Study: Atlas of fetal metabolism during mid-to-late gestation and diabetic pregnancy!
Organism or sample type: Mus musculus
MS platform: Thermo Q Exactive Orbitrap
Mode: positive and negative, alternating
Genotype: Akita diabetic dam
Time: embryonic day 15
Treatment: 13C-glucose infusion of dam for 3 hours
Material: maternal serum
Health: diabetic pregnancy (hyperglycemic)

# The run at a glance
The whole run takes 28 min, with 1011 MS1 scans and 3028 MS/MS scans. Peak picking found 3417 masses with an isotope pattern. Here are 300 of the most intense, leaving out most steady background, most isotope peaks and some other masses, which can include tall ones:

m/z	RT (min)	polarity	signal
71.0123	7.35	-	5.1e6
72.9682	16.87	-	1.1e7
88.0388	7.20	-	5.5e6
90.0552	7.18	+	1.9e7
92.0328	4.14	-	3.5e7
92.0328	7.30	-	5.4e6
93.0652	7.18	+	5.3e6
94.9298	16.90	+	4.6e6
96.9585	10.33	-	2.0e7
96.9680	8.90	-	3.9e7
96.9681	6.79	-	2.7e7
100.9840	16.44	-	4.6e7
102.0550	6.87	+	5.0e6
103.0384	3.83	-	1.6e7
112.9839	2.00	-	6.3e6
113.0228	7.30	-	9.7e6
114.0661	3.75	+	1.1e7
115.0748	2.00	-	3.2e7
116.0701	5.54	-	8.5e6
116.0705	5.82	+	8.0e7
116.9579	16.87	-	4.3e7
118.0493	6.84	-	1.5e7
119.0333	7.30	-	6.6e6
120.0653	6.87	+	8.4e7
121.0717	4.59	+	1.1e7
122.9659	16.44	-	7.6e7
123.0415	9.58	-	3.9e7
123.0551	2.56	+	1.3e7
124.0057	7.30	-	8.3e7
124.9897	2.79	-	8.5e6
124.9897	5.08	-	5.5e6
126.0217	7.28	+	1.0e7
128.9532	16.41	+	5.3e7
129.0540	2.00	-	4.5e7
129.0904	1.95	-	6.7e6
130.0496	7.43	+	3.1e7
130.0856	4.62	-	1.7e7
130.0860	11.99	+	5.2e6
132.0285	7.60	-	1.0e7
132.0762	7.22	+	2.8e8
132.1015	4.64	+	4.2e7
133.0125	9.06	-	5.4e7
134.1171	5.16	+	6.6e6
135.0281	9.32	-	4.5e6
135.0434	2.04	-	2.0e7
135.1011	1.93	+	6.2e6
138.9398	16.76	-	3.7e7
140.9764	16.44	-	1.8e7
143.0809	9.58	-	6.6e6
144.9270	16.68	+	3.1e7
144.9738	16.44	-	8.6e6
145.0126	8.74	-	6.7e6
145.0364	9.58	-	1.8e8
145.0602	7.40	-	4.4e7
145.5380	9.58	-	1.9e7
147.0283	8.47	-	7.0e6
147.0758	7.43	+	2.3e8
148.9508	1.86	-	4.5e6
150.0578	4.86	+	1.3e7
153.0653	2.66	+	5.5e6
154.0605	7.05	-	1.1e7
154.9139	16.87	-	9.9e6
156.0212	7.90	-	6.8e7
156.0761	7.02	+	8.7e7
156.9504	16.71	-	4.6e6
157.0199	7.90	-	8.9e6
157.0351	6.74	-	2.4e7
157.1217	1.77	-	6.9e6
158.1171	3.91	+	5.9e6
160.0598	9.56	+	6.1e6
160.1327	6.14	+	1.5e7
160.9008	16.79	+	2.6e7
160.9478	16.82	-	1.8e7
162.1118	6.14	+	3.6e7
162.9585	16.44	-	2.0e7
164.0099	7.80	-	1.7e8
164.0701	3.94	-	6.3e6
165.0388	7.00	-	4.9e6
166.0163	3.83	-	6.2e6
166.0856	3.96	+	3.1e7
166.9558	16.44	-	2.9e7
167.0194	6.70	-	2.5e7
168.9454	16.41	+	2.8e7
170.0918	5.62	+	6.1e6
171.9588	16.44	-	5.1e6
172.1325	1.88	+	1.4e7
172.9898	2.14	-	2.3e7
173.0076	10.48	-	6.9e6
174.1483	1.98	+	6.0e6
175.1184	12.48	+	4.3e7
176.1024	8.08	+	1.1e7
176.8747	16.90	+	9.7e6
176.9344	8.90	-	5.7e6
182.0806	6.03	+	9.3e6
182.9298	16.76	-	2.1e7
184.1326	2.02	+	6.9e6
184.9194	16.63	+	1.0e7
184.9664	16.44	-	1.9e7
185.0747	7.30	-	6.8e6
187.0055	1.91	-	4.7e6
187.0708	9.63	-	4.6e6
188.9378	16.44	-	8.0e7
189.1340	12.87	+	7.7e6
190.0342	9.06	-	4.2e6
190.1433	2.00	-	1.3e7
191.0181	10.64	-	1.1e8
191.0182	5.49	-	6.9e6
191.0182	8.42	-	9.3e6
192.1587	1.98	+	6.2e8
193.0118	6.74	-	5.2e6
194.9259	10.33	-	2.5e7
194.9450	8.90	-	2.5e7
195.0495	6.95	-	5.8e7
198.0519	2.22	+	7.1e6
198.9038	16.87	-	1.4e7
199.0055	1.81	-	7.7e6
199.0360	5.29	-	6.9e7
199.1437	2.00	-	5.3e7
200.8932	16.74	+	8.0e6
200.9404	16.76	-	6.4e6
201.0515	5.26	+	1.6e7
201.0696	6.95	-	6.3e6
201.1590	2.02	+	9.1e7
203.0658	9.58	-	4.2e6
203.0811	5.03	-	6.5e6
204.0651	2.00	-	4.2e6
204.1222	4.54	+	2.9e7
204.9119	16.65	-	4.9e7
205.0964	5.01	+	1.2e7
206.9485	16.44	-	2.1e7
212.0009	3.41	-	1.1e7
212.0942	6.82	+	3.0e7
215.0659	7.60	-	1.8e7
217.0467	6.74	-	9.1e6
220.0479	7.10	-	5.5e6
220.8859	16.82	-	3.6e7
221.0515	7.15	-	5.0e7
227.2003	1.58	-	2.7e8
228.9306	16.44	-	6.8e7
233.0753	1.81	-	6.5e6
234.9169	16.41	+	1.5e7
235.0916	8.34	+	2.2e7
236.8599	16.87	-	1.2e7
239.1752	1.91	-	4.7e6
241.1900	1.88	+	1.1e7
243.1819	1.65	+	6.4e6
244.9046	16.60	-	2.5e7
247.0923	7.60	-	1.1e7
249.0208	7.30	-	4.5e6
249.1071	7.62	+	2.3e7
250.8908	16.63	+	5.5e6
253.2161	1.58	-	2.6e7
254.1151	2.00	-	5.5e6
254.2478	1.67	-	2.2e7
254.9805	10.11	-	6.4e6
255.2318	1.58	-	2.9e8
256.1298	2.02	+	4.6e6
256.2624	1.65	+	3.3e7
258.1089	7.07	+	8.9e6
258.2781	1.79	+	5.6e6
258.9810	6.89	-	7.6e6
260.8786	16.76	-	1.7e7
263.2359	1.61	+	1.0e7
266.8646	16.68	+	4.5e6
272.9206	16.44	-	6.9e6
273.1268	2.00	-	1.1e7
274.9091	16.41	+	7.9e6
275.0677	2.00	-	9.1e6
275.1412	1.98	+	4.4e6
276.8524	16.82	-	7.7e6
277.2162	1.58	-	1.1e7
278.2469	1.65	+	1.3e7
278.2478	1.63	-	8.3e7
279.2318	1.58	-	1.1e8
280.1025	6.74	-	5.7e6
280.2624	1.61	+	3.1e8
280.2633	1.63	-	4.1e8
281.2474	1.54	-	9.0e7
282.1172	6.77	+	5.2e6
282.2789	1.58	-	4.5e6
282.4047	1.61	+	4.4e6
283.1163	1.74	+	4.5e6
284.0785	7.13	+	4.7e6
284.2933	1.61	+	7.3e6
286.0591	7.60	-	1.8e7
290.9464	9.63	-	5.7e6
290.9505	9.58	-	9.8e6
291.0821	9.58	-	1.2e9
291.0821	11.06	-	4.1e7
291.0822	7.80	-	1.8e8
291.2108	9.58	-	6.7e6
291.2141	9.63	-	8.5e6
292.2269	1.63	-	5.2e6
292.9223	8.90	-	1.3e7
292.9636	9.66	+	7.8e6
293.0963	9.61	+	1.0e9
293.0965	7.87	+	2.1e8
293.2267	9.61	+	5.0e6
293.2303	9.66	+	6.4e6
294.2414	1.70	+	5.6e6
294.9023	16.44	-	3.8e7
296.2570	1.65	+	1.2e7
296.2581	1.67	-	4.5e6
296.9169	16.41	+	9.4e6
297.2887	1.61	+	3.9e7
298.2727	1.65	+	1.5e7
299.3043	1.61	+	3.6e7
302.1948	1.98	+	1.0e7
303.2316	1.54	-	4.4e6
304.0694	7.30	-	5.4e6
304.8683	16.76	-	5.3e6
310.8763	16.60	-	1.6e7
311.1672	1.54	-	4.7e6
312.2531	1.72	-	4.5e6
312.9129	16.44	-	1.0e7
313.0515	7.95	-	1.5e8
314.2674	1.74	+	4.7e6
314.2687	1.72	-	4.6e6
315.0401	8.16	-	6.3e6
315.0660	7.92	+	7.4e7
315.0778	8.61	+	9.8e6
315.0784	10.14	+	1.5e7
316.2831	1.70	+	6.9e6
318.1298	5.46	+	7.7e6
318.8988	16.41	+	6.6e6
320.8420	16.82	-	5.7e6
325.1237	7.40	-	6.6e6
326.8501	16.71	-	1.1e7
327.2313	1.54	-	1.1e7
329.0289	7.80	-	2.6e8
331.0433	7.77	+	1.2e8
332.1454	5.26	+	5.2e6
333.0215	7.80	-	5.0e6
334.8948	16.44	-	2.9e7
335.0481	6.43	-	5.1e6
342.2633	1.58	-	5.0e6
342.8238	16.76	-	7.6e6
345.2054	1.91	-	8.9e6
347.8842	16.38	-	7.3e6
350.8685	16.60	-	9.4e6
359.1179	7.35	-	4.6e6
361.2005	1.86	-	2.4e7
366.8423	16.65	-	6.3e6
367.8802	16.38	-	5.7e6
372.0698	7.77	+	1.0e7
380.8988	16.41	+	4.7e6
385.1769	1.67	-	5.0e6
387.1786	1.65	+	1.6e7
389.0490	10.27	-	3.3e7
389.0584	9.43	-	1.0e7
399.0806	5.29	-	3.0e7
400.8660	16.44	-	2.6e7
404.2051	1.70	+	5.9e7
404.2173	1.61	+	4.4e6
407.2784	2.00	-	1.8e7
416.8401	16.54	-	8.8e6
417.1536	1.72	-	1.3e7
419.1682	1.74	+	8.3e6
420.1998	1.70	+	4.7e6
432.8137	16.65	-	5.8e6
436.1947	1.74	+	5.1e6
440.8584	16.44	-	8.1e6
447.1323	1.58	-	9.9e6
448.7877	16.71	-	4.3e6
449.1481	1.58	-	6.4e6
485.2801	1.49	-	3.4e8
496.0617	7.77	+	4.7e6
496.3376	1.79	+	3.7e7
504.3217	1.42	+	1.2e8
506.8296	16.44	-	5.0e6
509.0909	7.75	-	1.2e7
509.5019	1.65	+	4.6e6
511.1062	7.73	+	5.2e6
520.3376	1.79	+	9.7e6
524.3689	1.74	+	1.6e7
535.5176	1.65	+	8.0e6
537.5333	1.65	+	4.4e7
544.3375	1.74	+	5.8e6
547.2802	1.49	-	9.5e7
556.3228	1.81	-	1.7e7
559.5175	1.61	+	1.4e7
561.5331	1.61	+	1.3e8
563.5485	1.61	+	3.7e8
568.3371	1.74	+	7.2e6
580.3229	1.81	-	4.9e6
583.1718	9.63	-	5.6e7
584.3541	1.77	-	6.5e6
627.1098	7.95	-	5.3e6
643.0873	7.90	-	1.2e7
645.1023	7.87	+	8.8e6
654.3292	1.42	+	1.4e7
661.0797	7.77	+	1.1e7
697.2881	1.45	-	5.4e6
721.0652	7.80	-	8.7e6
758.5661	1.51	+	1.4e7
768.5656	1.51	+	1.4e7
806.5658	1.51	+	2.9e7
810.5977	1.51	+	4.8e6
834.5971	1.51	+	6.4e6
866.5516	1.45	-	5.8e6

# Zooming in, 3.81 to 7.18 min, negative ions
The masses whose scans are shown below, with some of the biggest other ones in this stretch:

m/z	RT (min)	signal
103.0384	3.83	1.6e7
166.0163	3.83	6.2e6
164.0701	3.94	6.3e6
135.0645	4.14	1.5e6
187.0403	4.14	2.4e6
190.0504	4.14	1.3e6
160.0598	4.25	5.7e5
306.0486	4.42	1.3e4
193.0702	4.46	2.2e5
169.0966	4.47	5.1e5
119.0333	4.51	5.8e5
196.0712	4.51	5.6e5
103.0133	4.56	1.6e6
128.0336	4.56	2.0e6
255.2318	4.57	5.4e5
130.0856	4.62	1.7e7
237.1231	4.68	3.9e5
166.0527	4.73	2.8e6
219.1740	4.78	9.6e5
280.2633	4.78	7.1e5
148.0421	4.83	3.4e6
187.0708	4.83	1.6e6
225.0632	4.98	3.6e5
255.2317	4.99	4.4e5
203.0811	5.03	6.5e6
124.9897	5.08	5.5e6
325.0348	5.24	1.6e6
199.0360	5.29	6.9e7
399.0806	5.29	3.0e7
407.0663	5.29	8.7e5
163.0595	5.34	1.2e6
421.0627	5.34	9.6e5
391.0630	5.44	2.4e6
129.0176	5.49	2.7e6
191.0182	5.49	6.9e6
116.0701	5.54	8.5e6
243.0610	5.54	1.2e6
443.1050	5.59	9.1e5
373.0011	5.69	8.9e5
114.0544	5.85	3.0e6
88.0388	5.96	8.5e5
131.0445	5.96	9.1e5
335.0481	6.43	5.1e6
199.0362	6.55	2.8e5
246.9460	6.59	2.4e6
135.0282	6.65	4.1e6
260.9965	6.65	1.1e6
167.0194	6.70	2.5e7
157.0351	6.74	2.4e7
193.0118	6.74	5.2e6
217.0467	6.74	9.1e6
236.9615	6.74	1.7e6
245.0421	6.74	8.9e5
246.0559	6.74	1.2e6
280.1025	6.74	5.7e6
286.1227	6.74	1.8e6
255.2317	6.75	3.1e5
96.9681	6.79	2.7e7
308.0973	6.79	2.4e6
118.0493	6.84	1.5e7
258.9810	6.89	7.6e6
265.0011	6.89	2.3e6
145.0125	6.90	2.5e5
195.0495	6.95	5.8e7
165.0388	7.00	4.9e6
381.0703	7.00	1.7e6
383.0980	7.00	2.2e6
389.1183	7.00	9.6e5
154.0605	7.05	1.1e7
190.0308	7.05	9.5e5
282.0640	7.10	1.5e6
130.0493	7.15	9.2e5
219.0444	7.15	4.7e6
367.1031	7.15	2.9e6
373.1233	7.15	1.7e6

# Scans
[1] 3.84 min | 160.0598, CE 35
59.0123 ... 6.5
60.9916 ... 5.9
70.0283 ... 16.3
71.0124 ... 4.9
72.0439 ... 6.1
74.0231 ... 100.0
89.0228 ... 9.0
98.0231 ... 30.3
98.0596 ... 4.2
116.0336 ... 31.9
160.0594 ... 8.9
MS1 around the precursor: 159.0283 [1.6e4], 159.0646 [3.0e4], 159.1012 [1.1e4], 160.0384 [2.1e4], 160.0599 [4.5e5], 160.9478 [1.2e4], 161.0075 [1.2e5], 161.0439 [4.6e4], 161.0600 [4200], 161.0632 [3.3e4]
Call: Ion formula C6H10NO4-; adduct and structure open. Much of the strong signal is not assigned to this ion.

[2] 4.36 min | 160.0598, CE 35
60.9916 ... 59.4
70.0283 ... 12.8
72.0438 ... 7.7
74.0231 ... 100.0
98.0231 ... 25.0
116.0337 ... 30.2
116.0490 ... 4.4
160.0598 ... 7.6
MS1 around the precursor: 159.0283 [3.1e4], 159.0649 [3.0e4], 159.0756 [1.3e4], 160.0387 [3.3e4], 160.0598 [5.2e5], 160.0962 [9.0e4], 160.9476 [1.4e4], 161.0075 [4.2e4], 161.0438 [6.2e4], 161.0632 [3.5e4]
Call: Ion formula C6H10NO4-; adduct and structure open. Much of the strong signal is not assigned to this ion.

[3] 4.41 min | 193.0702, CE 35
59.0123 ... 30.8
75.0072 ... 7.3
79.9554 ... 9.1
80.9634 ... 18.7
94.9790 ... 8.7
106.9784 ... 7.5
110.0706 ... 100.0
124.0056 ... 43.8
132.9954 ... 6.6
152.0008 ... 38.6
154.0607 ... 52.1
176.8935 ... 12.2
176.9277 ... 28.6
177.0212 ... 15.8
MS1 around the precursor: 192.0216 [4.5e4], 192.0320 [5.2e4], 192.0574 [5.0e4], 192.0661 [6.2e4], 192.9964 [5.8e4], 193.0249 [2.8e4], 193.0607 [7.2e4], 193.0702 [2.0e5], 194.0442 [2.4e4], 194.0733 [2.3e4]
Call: Ion formula C7H13O6-; adduct and structure open. A better scan would help confirm this. Much of the strong signal is not assigned to this ion.

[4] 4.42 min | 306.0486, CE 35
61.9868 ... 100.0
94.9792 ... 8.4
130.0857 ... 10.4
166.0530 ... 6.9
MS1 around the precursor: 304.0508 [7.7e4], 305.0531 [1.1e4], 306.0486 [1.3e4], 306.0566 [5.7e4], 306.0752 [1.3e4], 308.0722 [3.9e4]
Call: Reads as inorganic or metal-containing ion. The spectrum may be mixed.

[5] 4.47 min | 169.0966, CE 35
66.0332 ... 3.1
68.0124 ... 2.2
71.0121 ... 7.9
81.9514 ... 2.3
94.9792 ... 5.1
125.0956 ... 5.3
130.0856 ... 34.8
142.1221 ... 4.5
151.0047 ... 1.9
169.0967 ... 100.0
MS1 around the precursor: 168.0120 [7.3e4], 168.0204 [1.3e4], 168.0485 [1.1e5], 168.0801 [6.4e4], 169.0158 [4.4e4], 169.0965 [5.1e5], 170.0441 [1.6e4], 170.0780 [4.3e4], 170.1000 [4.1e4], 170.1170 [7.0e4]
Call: Ion formula probably C8H13N2O2-. This spectrum alone may not be enough to confirm it.

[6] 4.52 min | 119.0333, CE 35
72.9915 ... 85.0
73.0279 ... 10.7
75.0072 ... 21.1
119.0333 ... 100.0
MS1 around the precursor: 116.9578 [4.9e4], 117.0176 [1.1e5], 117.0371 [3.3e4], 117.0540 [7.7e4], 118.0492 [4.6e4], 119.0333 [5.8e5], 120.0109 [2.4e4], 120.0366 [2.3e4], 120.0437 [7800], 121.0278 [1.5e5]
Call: Neutral losses: CH2O2 to 73.0279, C2H6O to 72.9915. No formula scored well. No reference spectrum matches.

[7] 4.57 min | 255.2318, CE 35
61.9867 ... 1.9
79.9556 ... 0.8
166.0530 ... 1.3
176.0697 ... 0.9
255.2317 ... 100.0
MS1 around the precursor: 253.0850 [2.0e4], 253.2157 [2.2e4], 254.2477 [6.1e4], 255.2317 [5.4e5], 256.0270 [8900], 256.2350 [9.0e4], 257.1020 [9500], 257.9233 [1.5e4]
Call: Ion formula C16H31O2-; adduct and structure open.

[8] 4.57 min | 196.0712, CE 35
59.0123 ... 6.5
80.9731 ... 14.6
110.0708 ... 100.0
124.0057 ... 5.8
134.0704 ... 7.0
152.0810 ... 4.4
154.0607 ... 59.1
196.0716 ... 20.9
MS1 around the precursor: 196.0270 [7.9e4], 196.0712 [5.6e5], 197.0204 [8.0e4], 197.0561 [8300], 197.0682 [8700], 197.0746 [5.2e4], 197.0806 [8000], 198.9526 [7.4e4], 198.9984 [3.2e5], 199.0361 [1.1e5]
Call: [M-H]- of C8H11N3O3; best candidate, uncertain: N-Acetylhistidine, CC(=O)NC(Cc1cnc[nH]1)C(=O)O.

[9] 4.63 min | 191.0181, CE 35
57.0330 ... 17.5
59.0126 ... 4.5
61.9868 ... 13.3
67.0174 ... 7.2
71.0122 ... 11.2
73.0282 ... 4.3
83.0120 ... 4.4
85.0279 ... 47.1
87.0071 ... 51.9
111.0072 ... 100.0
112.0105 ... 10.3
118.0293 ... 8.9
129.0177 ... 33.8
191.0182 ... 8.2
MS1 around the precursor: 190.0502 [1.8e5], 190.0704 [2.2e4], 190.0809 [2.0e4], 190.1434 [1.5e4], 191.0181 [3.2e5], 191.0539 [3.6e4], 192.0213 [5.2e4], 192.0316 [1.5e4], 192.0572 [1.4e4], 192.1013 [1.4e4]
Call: Ion formula C6H7O7-; adduct and structure open. A better scan would help confirm this. Much of the strong signal is not assigned to this ion.

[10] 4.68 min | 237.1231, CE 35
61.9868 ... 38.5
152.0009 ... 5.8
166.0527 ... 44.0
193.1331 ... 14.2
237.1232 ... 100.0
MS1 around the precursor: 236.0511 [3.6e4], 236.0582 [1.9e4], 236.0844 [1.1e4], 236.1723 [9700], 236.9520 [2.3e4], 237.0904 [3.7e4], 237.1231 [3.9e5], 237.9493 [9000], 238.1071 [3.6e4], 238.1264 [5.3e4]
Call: Ion formula probably C12H17N2O3-. A better scan would help confirm this.

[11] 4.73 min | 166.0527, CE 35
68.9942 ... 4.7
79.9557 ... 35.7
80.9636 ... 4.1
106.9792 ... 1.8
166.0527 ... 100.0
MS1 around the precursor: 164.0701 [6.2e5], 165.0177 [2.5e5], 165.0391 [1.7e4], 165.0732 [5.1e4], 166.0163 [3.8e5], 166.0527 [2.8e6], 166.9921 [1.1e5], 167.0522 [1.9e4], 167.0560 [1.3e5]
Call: Reads as inorganic or metal-containing ion. A better scan would help confirm this.

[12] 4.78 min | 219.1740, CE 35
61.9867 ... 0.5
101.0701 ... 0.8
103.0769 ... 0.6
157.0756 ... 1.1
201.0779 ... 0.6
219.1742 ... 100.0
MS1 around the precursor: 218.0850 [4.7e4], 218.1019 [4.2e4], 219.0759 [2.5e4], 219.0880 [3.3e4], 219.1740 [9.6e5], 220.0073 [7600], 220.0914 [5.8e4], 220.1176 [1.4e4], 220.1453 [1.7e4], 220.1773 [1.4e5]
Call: Ion formula probably C15H23O-. A better scan would help confirm this.

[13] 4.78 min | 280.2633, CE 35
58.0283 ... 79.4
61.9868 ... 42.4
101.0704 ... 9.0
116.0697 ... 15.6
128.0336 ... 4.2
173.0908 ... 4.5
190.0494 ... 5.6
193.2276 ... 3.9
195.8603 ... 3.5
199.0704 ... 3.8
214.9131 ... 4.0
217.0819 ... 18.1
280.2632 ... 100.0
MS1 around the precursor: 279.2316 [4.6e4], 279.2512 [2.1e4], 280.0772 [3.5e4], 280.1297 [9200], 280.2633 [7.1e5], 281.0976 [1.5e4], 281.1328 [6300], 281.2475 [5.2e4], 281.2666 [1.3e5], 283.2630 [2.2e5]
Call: Ion formula probably C18H34NO-. A better scan would help confirm this. Much of the strong signal is not assigned to this ion.

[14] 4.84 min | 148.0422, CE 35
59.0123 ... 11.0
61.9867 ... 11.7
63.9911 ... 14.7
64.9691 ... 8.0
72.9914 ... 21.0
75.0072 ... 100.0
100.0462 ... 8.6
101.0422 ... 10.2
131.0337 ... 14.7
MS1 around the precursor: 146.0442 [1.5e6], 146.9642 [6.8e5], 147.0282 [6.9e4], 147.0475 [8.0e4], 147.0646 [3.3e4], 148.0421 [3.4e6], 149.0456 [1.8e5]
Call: Ion formula C5H10NO2S-; adduct and structure open. A better scan would help confirm this. Much of the strong signal is not assigned to this ion.

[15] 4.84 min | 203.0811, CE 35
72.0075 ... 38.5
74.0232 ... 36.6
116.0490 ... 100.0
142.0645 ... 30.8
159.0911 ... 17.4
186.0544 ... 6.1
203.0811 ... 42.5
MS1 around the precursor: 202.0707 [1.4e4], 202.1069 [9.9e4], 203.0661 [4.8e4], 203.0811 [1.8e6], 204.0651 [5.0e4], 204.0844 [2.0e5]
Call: Ion formula probably C11H11N2O2-. This spectrum alone may not be enough to confirm it. Much of the strong signal is not assigned to this ion.

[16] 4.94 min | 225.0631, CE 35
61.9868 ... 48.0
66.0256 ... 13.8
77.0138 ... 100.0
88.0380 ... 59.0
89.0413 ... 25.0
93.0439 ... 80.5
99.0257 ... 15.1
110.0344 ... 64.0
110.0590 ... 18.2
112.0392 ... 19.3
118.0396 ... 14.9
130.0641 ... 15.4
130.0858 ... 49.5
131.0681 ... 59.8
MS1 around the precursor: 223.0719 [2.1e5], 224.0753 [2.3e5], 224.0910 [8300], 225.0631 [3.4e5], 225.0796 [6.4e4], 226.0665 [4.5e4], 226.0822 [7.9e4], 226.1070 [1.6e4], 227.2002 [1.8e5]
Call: Ion formula C11H10N2NaO2-; adduct and structure open. Another ion of the same compound would help confirm this.

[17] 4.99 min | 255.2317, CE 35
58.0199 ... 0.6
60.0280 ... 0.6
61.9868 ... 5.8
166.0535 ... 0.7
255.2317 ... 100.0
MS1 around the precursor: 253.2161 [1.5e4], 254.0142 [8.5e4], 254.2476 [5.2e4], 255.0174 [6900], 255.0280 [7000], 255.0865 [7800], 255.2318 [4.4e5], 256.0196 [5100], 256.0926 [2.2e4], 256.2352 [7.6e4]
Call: Ion formula C16H31O2-; adduct and structure open.

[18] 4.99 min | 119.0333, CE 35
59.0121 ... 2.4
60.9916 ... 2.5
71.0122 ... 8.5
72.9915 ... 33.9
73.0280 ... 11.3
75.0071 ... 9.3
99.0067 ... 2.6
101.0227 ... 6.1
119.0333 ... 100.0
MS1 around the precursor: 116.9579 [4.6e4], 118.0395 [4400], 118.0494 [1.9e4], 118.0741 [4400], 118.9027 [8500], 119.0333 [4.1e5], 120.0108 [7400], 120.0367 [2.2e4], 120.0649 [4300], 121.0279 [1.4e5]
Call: Neutral losses: H2O to 101.0227, CH2O2 to 73.0280, C2H6O to 72.9915. No formula scored well. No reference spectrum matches.

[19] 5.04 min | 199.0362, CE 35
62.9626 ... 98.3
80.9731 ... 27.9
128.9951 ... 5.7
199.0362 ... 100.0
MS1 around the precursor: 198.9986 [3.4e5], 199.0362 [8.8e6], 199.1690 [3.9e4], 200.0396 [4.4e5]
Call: Ion formula probably C5H12O6P-. Much of the strong signal is not assigned to this ion.

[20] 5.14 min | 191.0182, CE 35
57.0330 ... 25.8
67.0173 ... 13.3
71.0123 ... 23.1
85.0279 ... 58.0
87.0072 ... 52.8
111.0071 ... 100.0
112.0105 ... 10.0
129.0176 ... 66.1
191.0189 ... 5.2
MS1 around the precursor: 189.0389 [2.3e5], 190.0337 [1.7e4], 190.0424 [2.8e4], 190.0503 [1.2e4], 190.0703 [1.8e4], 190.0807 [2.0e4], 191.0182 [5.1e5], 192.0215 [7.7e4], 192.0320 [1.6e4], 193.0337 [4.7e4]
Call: Ion formula probably C6H7O7-. A better scan would help confirm this. Much of the strong signal is not assigned to this ion.

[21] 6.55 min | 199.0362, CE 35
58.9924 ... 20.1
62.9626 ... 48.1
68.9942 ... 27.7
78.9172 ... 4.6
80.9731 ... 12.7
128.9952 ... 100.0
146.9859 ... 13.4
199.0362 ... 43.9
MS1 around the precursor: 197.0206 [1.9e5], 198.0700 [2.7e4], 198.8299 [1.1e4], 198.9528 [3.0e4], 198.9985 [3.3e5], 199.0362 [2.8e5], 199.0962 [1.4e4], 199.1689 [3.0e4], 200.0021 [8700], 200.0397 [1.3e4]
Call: Ion formula probably C5H12O6P-. The spectrum may be mixed.
Structure candidates for C5H13O6P [M-H]-, most likely first:
OCC(CO)(CO)COP(O)O 0.24
something else 0.76
Peaks:
128.9952 CH6O5P- (loss of C4H6O)
146.9859 C4H4O4P-
199.0362 C5H12O6P- precursor

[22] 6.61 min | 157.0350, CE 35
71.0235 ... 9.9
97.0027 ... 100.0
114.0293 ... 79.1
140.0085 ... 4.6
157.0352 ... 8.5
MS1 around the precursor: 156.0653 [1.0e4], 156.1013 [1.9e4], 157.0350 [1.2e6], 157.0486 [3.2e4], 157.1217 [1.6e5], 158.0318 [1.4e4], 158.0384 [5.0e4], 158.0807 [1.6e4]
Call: Ion formula probably C4H5N4O3-. This spectrum alone may not be enough to confirm it. Much of the strong signal is not assigned to this ion.

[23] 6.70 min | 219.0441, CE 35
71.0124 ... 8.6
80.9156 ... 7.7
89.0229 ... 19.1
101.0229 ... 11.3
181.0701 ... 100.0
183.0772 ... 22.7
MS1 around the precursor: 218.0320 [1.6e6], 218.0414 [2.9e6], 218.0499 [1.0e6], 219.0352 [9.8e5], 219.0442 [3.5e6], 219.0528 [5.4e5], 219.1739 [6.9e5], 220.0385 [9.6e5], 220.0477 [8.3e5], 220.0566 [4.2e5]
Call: Ion formula probably C6H14ClO6-. The selected precursor is its M+2 isotope peak.

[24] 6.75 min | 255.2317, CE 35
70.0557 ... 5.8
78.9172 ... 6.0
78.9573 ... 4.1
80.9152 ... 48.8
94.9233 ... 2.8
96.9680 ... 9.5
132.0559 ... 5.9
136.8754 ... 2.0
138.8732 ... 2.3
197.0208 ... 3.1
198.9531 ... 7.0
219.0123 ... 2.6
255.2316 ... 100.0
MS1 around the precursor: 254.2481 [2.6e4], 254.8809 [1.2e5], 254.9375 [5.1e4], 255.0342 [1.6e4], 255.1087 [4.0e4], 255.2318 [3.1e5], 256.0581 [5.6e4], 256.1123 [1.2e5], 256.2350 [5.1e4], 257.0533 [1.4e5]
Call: Ion formula C16H31O2-; adduct and structure open.

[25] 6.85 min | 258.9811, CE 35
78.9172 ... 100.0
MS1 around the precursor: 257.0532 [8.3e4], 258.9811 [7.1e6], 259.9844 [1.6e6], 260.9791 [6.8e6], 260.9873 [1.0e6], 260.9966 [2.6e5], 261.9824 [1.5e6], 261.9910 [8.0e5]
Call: Reads as inorganic or metal-containing ion. A better scan would help confirm this.

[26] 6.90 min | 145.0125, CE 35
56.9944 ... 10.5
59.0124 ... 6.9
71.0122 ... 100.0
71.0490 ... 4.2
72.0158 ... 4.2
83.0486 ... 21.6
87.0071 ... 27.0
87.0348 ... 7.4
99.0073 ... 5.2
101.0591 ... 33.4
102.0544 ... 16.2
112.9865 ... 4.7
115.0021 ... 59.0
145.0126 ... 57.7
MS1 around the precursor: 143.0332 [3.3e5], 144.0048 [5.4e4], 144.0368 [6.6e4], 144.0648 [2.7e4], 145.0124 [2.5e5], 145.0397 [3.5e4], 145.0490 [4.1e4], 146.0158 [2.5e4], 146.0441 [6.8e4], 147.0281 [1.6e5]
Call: Neutral losses: CH2O to 115.0021, C2H2O3 to 71.0122. No formula scored well. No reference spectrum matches.

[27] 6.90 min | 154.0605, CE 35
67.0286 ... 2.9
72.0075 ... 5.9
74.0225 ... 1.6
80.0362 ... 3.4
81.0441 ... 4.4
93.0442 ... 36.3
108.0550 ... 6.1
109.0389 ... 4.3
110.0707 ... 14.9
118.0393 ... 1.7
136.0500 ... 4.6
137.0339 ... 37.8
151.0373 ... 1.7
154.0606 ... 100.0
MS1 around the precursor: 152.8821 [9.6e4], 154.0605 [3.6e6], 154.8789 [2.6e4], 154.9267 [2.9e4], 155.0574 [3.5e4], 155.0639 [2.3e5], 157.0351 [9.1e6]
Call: Ion formula C6H8N3O2-; adduct and structure open. A better scan would help confirm this.

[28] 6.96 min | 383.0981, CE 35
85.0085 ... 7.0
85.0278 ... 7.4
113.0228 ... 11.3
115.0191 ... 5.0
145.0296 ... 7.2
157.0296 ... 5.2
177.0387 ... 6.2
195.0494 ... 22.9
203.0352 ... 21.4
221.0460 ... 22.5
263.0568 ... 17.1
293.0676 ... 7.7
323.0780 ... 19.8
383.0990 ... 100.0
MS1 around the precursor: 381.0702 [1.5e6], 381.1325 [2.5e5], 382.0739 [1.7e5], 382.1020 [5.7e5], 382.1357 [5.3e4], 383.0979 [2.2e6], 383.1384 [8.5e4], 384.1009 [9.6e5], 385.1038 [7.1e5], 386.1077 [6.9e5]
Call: Neutral losses: C2H4O2 to 323.0780, C6H10O5 to 221.0460, C6H12O6 to 203.0352. Formula candidates: C18H15N4O6-, score 0.29. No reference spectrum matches.

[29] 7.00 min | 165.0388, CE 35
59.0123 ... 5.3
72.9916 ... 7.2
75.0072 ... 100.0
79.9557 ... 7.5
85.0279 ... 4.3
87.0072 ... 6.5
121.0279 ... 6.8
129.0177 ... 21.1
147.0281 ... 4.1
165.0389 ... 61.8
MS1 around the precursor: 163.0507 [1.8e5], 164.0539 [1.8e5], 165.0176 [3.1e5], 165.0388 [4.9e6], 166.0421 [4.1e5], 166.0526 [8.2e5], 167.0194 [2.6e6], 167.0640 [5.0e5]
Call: Ion formula C5H9O6-; adduct and structure open. A better scan would help confirm this. Much of the strong signal is not assigned to this ion.

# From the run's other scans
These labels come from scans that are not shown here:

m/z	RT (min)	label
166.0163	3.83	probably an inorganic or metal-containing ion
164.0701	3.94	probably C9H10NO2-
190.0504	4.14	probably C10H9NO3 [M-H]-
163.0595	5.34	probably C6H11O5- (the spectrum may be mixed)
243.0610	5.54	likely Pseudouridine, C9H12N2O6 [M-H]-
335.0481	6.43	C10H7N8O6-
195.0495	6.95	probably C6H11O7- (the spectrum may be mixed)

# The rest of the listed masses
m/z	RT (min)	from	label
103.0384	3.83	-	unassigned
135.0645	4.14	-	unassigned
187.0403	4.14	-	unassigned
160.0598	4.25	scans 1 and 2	probably C6H10NO4- (the spectrum may be mixed)
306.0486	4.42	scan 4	probably an inorganic or metal-containing ion
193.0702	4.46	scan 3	probably C7H13O6- (the spectrum may be mixed)
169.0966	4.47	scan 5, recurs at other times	tentatively C8H13N2O2- (perhaps background, or a peak's tail)
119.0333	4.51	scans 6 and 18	unassigned
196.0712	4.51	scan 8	tentatively N-Acetylhistidine, C8H11N3O3 [M-H]-
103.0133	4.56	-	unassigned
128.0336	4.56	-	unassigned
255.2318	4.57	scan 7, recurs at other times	probably C16H31O2- (perhaps background, or a peak's tail)
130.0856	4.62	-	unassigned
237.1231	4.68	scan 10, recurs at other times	tentatively C12H17N2O3- (perhaps background, or a peak's tail)
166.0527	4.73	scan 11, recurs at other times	probably an inorganic or metal-containing ion (perhaps background, or a peak's tail)
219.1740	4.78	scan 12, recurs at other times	tentatively C15H23O- (perhaps background, or a peak's tail)
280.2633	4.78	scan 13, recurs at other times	tentatively C18H34NO- (the spectrum may be mixed) (perhaps background, or a peak's tail)
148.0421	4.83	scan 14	probably C5H10NO2S- (the spectrum may be mixed)
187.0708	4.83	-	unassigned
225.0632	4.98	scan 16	probably C11H10N2NaO2-
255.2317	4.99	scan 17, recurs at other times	probably C16H31O2- (perhaps background, or a peak's tail)
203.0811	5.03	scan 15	tentatively C11H11N2O2- (the spectrum may be mixed)
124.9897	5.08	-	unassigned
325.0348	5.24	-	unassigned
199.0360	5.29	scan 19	tentatively C5H12O6P- (the spectrum may be mixed), which with 399.0806 and 421.0627 fits [M-H]- of C5H13O6P
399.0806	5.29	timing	probably [2M-H]- of the molecule that gives 199.0360 (tentatively C5H13O6P)
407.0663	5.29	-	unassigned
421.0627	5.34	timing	probably [2M+Na-2H]- of the molecule that gives 199.0360 (tentatively C5H13O6P)
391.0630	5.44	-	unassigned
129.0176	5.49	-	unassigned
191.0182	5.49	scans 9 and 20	probably C6H7O7- (the spectrum may be mixed)
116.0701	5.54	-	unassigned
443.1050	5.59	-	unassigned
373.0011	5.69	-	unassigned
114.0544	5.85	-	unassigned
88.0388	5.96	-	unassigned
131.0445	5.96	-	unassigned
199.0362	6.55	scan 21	tentatively C5H12O6P- (the spectrum may be mixed)
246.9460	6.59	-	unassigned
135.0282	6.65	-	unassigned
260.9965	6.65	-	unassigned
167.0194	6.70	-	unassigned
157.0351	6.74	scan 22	tentatively C4H5N4O3- (the spectrum may be mixed)
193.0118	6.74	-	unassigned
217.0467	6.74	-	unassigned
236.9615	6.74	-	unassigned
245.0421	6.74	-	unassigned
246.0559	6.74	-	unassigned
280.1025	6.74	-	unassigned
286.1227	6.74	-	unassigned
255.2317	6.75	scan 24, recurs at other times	probably C16H31O2- (perhaps background, or a peak's tail)
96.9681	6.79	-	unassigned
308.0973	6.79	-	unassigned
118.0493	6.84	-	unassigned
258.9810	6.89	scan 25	probably an inorganic or metal-containing ion
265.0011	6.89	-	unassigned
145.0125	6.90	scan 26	unassigned
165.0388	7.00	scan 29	probably C5H9O6- (the spectrum may be mixed)
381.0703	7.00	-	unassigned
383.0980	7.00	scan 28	unassigned
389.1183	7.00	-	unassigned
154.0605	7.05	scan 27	probably C6H8N3O2-
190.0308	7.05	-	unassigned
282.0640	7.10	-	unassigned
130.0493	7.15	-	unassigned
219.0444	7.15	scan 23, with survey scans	probably an isotope peak of 218.0413
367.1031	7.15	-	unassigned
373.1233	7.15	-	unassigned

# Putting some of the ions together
- At 5.29 min, 3 masses probably come from one molecule, C5H13O6P: 199.0360 [M-H]-, 399.0806 [2M-H]- and 421.0627 [2M+Na-2H]-.